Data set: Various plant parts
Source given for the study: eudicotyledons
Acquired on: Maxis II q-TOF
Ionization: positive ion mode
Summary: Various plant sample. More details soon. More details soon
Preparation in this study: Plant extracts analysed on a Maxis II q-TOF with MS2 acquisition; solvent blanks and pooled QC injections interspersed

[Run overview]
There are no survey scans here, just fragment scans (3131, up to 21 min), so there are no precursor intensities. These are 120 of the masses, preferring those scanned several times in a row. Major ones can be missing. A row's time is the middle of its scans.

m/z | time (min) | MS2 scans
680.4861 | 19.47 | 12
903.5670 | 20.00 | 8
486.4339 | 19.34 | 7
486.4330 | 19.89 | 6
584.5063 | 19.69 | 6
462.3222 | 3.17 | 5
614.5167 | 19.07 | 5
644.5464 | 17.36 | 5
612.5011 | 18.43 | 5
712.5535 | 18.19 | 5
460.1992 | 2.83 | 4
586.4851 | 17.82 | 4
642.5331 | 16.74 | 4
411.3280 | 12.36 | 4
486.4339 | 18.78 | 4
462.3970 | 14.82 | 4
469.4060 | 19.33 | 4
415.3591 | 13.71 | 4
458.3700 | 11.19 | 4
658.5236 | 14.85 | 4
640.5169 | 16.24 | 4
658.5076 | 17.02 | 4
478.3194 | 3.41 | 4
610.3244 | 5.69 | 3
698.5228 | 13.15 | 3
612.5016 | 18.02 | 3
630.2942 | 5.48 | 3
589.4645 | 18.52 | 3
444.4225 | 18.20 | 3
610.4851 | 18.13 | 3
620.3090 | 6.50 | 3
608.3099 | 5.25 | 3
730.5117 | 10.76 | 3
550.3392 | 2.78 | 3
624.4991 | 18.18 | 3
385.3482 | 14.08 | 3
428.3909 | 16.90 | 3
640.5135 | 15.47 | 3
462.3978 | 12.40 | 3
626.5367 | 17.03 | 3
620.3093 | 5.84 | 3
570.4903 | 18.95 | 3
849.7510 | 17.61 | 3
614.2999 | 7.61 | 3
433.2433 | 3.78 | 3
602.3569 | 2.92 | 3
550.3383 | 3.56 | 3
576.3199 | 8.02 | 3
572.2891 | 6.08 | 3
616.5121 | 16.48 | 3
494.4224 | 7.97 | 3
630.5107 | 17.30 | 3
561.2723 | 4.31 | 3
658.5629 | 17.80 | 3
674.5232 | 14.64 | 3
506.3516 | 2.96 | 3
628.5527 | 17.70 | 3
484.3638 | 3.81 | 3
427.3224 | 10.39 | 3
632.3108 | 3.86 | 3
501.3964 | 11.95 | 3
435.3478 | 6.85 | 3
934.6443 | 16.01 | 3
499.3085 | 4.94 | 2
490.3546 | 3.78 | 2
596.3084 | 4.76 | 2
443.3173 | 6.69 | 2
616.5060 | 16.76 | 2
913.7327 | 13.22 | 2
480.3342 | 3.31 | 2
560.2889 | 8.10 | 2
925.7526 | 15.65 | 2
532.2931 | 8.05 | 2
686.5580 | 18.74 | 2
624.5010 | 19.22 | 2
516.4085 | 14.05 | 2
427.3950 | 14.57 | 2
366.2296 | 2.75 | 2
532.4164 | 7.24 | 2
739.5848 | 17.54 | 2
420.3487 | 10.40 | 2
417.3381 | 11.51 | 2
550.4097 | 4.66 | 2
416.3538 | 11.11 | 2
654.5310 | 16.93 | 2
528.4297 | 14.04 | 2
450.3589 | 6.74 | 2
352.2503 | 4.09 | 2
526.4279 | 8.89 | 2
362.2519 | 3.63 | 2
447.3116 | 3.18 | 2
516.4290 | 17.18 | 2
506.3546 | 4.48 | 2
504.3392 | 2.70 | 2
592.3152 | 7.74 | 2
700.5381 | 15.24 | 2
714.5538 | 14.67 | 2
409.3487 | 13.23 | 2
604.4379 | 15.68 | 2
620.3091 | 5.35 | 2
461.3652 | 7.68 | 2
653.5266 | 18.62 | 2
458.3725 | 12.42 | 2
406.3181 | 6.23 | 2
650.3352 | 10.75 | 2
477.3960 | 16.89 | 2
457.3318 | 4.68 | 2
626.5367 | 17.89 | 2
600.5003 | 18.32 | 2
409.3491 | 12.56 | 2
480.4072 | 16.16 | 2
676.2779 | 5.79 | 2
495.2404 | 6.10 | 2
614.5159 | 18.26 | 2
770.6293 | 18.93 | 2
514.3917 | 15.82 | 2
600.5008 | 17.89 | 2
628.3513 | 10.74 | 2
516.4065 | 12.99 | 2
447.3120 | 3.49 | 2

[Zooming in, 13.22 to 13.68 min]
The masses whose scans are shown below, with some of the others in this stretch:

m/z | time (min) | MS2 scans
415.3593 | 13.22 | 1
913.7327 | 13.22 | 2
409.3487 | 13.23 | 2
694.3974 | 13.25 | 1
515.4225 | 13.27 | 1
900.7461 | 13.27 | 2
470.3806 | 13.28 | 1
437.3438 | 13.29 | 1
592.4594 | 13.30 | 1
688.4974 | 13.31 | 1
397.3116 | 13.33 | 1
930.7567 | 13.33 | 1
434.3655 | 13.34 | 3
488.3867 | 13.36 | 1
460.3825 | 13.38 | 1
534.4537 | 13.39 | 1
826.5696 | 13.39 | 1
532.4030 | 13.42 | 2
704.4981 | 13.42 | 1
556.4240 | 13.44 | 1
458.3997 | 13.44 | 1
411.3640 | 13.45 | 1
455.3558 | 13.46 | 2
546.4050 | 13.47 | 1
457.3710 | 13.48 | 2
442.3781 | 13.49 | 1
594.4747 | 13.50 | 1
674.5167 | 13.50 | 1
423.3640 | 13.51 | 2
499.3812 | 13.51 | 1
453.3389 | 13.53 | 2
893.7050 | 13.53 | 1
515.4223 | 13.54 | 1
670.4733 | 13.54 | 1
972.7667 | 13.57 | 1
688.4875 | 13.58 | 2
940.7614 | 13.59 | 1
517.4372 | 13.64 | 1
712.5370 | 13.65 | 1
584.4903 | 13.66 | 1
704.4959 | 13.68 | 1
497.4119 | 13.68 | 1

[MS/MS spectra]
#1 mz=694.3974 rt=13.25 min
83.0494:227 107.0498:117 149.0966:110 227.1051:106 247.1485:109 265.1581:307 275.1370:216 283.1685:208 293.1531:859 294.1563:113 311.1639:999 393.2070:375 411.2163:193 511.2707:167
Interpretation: Best ion formula, uncertain: C40H56NO9+. (p = 0.54).
Peak assignments:
- m/z 83.0494 C5H7O+
- m/z 107.0498 C7H7O+
- m/z 149.0966 C10H13O+
- m/z 247.1485 C19H19+
- m/z 265.1581 C19H21O+
- m/z 283.1685 C19H23O2+
- m/z 293.1531 C20H21O2+
- m/z 311.1639 C20H23O3+
- m/z 393.2070 C25H29O4+
- m/z 411.2163 C25H31O5+
- m/z 511.2707 C30H39O7+

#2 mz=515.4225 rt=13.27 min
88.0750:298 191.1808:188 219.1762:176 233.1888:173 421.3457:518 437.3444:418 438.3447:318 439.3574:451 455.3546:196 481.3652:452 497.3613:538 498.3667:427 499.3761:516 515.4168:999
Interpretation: By mass alone: 88.0750 C4H10NO+. No confident formula. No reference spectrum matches.

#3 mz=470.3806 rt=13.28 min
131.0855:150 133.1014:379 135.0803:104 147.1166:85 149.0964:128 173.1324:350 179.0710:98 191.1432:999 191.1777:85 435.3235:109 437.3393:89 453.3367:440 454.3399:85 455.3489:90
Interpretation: By mass alone: 173.1324 C13H17+, 149.0964 C10H13O+, 147.1166 C11H15+, 131.0855 C10H11+. No confident formula. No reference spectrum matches.

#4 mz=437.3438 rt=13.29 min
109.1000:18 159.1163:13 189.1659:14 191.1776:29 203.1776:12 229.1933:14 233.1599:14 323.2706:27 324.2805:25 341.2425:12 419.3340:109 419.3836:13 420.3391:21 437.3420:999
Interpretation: Best ion formula, uncertain: C30H45O2+.

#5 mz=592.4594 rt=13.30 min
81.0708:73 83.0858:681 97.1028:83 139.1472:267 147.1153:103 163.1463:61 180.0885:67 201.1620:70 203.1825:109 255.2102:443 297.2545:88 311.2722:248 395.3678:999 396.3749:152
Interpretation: Likely Stigmasterol glucoside, CCC(C=CC(C)C1CCC2C3CC=C4CC(OC5OC(CO)C(O)C(O)C5O)CCC4(C)C3CCC12C)C(C)C or a close isomer (C35H58O6, [M+NH4]+). (p = 0.74). Likely class: Steroids and steroid derivatives.
Peak assignments:
- m/z 81.0708 C6H9+
- m/z 83.0858 C6H11+
- m/z 139.1472 C10H19+
- m/z 255.2102 C19H27+
- m/z 311.2722 C23H35+
- m/z 395.3678 C29H47+
- m/z 396.3749 C29H48+•

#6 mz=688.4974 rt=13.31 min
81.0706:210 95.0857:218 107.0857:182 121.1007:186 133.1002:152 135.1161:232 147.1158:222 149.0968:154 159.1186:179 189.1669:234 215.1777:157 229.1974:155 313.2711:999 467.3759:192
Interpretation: Best ion formula, uncertain: C37H71NO8P+. (p = 0.64).
Peak assignments:
- m/z 81.0706 C6H9+
- m/z 95.0857 C7H11+
- m/z 107.0857 C8H11+
- m/z 149.0968 C10H13O+
- m/z 467.3759 C28H51O5+

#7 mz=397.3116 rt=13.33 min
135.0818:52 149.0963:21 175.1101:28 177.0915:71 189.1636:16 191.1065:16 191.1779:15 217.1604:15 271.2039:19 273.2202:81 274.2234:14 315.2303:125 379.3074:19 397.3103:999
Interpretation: [M+H]+ of C27H40O2; best candidate, uncertain: delta-Tocotrienol, CC(C)=CCCC(C)=CCCC(C)=CCCC1(C)CCc2cc(O)cc(C)c2O1. (p = 0.56).
Candidates for C27H40O2 [M+H]+, with the chance of each:
- delta-Tocotrienol, CC(C)=CCCC(C)=CCCC(C)=CCCC1(C)CCc2cc(O)cc(C)c2O1 56%
- CC(C)=CCCC(C)=CCCC(C)=CCC1(C)CCc2c(C)c(O)cc(C)c2O1 9%
- CC(C)=CCCC(C)=CCCC(C)=CCCC1(C)CCc2c(ccc(O)c2C)O1 5%
- not listed 30%
Peak assignments:
- m/z 149.0963 C10H13O+
- m/z 177.0915 C11H13O2+
- m/z 191.1065 C12H15O2+
- m/z 271.2039 C19H27O+
- m/z 273.2202 C19H29O+
- m/z 315.2303 C21H31O2+
- m/z 397.3103 C27H41O2+ (precursor)

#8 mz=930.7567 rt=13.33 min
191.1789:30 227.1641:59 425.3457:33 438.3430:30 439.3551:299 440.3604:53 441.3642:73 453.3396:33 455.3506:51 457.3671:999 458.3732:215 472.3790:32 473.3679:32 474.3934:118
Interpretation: Composition C60H100NO6+; not identified further. This ion alone may not settle the call. (p = 0.92).
Peak assignments:
- m/z 227.1641 C13H23O3+
- m/z 439.3551 C30H47O2+
- m/z 455.3506 C30H47O3+
- m/z 457.3671 C30H49O3+
- m/z 474.3934 C30H52NO3+

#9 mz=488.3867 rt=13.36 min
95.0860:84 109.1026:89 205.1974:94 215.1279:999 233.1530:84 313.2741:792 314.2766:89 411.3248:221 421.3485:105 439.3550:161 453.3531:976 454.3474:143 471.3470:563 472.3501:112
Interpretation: By mass alone: 95.0860 C7H11+. No confident formula. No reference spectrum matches.

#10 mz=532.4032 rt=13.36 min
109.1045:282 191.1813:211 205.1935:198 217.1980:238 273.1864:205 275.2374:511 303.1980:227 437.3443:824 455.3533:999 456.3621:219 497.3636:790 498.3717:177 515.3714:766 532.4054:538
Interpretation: Mass differences fit H2O + NH3 to 497.3636. No confident formula. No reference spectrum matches.

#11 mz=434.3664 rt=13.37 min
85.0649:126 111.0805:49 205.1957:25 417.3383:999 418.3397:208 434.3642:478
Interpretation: Best ion formula, uncertain: C27H48NO3+. (p = 0.55).
Peak assignments:
- m/z 85.0649 C5H9O+
- m/z 111.0805 C7H11O+
- m/z 417.3383 C27H45O3+
- m/z 434.3642 C27H48NO3+ (precursor)

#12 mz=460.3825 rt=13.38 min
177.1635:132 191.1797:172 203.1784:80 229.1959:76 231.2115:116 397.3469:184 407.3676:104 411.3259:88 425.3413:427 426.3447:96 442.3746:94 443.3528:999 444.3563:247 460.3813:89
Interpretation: C29H50NO3+; most likely C29H46O3 as [M+NH4]+. No structure assigned. (p = 0.83).
Peak assignments:
- m/z 177.1635 C13H21+
- m/z 229.1959 C17H25+
- m/z 231.2115 C17H27+
- m/z 397.3469 C28H45O+
- m/z 411.3259 C28H43O2+
- m/z 425.3413 C29H45O2+
- m/z 443.3528 C29H47O3+
- m/z 460.3813 C29H50NO3+ (precursor)

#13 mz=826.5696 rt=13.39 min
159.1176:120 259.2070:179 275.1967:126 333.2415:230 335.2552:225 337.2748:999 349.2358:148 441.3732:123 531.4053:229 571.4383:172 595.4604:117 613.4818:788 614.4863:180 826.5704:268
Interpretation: By mass alone: 159.1176 C12H15+. No confident formula. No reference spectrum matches.

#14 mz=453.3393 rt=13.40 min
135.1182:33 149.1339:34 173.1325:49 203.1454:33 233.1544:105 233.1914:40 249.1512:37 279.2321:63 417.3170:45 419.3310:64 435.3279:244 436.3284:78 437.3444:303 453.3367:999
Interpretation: Composition C30H45O3+; not identified further. (p = 0.96).
Peak assignments:
- m/z 173.1325 C13H17+
- m/z 233.1544 C15H21O2+
- m/z 233.1914 C16H25O+
- m/z 279.2321 C18H31O2+
- m/z 417.3170 C30H41O+
- m/z 435.3279 C30H43O2+
- m/z 453.3367 C30H45O3+ (precursor)

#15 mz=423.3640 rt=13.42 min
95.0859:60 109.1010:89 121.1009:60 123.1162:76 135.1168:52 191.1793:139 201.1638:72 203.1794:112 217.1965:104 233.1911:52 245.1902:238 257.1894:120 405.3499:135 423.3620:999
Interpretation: Composition C30H47O+; not identified further. (p = 1.00).
Peak assignments:
- m/z 95.0859 C7H11+
- m/z 109.1010 C8H13+
- m/z 201.1638 C15H21+
- m/z 233.1911 C16H25O+
- m/z 245.1902 C17H25O+
- m/z 257.1894 C18H25O+
- m/z 405.3499 C30H45+
- m/z 423.3620 C30H47O+ (precursor)

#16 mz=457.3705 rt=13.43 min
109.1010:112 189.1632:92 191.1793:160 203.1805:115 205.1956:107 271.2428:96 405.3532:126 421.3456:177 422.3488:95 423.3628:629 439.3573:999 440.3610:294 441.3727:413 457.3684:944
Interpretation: Composition C30H49O3+; not identified further. (p = 1.00).
Peak assignments:
- m/z 109.1010 C8H13+
- m/z 205.1956 C15H25+
- m/z 271.2428 C20H31+
- m/z 421.3456 C30H45O+
- m/z 439.3573 C30H47O2+
- m/z 457.3684 C30H49O3+ (precursor)

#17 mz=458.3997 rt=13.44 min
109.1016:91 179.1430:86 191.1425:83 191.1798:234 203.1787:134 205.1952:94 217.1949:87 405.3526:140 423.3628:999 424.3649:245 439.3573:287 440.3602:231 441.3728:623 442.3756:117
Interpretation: C30H52NO2+; most likely C30H48O2 as [M+NH4]+. No structure assigned. (p = 0.98).
Peak assignments:
- m/z 109.1016 C8H13+
- m/z 179.1430 C12H19O+
- m/z 191.1425 C13H19O+
- m/z 205.1952 C15H25+
- m/z 217.1949 C16H25+
- m/z 405.3526 C30H45+
- m/z 423.3628 C30H47O+
- m/z 441.3728 C30H49O2+

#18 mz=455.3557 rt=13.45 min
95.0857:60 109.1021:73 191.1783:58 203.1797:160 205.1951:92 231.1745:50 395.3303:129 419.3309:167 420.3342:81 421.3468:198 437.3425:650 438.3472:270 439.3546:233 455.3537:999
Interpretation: Composition C30H47O3+; not identified further. (p = 1.00).
Peak assignments:
- m/z 95.0857 C7H11+
- m/z 109.1021 C8H13+
- m/z 205.1951 C15H25+
- m/z 231.1745 C16H23O+
- m/z 395.3303 C28H43O+
- m/z 419.3309 C30H43O+
- m/z 437.3425 C30H45O2+
- m/z 455.3537 C30H47O3+ (precursor)

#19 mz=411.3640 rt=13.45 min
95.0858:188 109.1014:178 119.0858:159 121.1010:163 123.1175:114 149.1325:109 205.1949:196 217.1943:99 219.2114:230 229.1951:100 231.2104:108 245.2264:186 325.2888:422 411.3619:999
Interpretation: Composition C29H47O+; not identified further. (p = 0.92).
Candidates, with the chance of each:
- CC1CCC2(C)CCC3(C)C(=CCC4C5(C)CCC(=O)C(C)C5CCC43C)C2C1C as [M+H]+ 6%
- CC(C)C(=O)CCC(C)C1CCC2(C)C3=C(CCC12C)C1(C)CCC(O)C(C)C1CC3 as [M+H-H2O]+ 4%
- not listed 90%
Peak assignments:
- m/z 95.0858 C7H11+
- m/z 109.1014 C8H13+
- m/z 119.0858 C9H11+
- m/z 205.1949 C15H25+
- m/z 217.1943 C16H25+
- m/z 219.2114 C16H27+
- m/z 229.1951 C17H25+
- m/z 231.2104 C17H27+
- m/z 245.2264 C18H29+
- m/z 325.2888 C24H37+
- m/z 411.3619 C29H47O+ (precursor)

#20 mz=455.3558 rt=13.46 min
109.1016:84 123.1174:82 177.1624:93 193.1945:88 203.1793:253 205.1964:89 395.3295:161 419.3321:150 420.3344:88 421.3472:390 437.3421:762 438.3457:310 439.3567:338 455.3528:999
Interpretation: C30H47O3+; most likely C30H46O3 as [M+H]+. No structure assigned. (p = 0.79).
Peak assignments:
- m/z 109.1016 C8H13+
- m/z 193.1945 C14H25+
- m/z 395.3295 C28H43O+
- m/z 419.3321 C30H43O+
- m/z 437.3421 C30H45O2+
- m/z 455.3528 C30H47O3+ (precursor)

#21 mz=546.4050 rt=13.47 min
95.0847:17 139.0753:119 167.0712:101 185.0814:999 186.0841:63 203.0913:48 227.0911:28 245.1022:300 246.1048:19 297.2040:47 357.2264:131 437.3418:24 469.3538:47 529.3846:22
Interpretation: C29H56NO8+; most likely C29H52O8 as [M+NH4]+. No structure assigned. (p = 0.71).
Peak assignments:
- m/z 139.0753 C8H11O2+
- m/z 167.0712 C9H11O3+
- m/z 185.0814 C9H13O4+
- m/z 203.0913 C9H15O5+
- m/z 245.1022 C11H17O6+
- m/z 357.2264 C19H33O6+
- m/z 469.3538 C27H49O6+

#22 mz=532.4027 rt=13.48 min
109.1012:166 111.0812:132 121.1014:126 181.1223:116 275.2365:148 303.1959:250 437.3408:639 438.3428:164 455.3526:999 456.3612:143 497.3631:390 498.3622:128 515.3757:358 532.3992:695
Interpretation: C32H54NO5+; most likely C32H50O5 as [M+NH4]+. No structure assigned. (p = 0.91).
Peak assignments:
- m/z 109.1012 C8H13+
- m/z 111.0812 C7H11O+
- m/z 181.1223 C11H17O2+
- m/z 275.2365 C19H31O+
- m/z 303.1959 C19H27O3+
- m/z 437.3408 C30H45O2+
- m/z 455.3526 C30H47O3+
- m/z 456.3612 C30H48O3+•
- m/z 497.3631 C32H49O4+
- m/z 515.3757 C32H51O5+
- m/z 532.3992 C32H54NO5+ (precursor)

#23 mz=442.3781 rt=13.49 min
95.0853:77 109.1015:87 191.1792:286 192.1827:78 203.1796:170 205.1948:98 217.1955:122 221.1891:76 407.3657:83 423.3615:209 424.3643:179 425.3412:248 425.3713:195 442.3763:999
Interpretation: Composition C30H49O2+; not identified further. The selected precursor is its M+1 isotope peak. (p = 0.97)

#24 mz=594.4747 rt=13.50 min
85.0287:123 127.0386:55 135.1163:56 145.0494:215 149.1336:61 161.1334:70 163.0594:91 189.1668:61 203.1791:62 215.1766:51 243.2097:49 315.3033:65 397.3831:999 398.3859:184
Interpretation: By mass alone: 85.0287 C4H5O2+. No confident formula. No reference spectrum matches. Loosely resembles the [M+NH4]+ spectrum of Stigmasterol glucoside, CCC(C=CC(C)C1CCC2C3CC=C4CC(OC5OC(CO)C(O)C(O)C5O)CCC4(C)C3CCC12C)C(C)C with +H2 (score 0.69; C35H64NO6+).

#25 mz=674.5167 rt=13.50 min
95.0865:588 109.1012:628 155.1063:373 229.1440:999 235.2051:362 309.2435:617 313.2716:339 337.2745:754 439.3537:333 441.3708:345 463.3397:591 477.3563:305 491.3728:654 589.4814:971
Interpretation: By mass alone: 109.1012 C8H13+. No confident formula. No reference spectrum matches.

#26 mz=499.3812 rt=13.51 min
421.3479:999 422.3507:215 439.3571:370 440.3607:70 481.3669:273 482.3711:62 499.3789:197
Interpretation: Composition C32H51O4+; not identified further. (p = 0.99).
Peak assignments:
- m/z 421.3479 C30H45O+
- m/z 439.3571 C30H47O2+
- m/z 481.3669 C32H49O3+
- m/z 499.3789 C32H51O4+ (precursor)

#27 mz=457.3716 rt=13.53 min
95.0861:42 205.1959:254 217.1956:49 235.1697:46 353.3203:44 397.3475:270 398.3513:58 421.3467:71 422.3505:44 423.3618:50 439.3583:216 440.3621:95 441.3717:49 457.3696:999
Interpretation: Best ion formula, uncertain: C30H49O3+. A better scan would help confirm this. (p = 0.88).
Peak assignments:
- m/z 95.0861 C7H11+
- m/z 205.1959 C15H25+
- m/z 217.1956 C16H25+
- m/z 235.1697 C15H23O2+
- m/z 353.3203 C26H41+
- m/z 397.3475 C28H45O+
- m/z 421.3467 C30H45O+
- m/z 439.3583 C30H47O2+
- m/z 457.3696 C30H49O3+ (precursor)

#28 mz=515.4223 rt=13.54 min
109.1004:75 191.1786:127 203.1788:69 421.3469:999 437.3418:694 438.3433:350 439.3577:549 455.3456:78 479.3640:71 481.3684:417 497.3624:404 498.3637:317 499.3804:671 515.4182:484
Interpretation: Best ion formula, uncertain: C32H55N2O3+. This ion alone may not settle the call. (p = 0.53).
Peak assignments:
- m/z 109.1004 C8H13+
- m/z 421.3469 C30H45O+
- m/z 437.3418 C30H45O2+
- m/z 439.3577 C30H47O2+
- m/z 515.4182 C32H55N2O3+ (precursor)

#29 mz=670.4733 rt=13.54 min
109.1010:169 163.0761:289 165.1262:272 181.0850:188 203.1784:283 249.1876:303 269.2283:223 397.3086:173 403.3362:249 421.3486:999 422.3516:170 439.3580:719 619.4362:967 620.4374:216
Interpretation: By mass alone: 109.1010 C8H13+. No confident formula. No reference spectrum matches.

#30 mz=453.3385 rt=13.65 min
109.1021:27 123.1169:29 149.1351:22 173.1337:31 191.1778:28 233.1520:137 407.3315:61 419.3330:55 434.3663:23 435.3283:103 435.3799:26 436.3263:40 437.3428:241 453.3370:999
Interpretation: Composition C30H45O3+; not identified further.

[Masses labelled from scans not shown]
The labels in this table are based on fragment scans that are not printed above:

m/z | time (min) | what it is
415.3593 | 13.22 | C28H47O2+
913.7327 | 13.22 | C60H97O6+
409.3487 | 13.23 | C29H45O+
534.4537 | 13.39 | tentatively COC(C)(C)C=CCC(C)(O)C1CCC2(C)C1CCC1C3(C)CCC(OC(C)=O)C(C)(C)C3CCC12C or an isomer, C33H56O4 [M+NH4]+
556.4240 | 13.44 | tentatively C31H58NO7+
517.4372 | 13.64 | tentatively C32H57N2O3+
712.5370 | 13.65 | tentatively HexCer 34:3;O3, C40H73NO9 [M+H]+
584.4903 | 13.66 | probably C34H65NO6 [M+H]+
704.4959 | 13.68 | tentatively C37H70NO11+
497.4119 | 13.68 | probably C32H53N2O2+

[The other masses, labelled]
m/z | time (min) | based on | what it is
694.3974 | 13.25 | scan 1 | tentatively C40H56NO9+
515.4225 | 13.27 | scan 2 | unknown
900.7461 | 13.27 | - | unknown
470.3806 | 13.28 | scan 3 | unknown
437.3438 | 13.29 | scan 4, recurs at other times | tentatively C30H45O2+ (perhaps background, or a peak's tail)
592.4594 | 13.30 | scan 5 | likely Stigmasterol glucoside or an isomer, C35H58O6 [M+NH4]+
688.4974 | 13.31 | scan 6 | tentatively C37H71NO8P+
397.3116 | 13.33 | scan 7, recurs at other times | tentatively delta-Tocotrienol, C27H40O2 [M+H]+ (perhaps background, or a peak's tail)
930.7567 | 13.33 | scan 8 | probably C60H100NO6+
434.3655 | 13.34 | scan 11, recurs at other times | tentatively C27H48NO3+ (perhaps background, or a peak's tail)
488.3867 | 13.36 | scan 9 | unknown
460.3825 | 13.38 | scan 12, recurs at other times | probably C29H46O3 [M+NH4]+ (perhaps background, or a peak's tail)
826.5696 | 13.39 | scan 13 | unknown
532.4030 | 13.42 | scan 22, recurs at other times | probably C32H50O5 [M+NH4]+ (perhaps background, or a peak's tail)
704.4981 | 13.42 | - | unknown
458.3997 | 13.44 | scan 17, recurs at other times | probably C30H48O2 [M+NH4]+ (perhaps background, or a peak's tail)
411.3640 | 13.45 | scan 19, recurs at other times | C29H47O+ (perhaps background, or a peak's tail)
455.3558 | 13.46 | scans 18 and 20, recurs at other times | probably C30H46O3 [M+H]+ (perhaps background, or a peak's tail)
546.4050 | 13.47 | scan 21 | probably C29H52O8 [M+NH4]+
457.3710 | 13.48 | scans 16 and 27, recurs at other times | C30H49O3+ (perhaps background, or a peak's tail)
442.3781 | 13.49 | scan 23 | perhaps an isotope peak of C30H49O2+
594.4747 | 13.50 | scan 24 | unknown
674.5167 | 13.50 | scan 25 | unknown
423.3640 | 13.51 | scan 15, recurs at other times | C30H47O+ (perhaps background, or a peak's tail)
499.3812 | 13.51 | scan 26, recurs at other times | C32H51O4+ (perhaps background, or a peak's tail)
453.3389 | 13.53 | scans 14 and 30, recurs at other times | C30H45O3+ (perhaps background, or a peak's tail)
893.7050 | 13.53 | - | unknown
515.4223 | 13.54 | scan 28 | tentatively C32H55N2O3+
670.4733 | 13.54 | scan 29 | unknown
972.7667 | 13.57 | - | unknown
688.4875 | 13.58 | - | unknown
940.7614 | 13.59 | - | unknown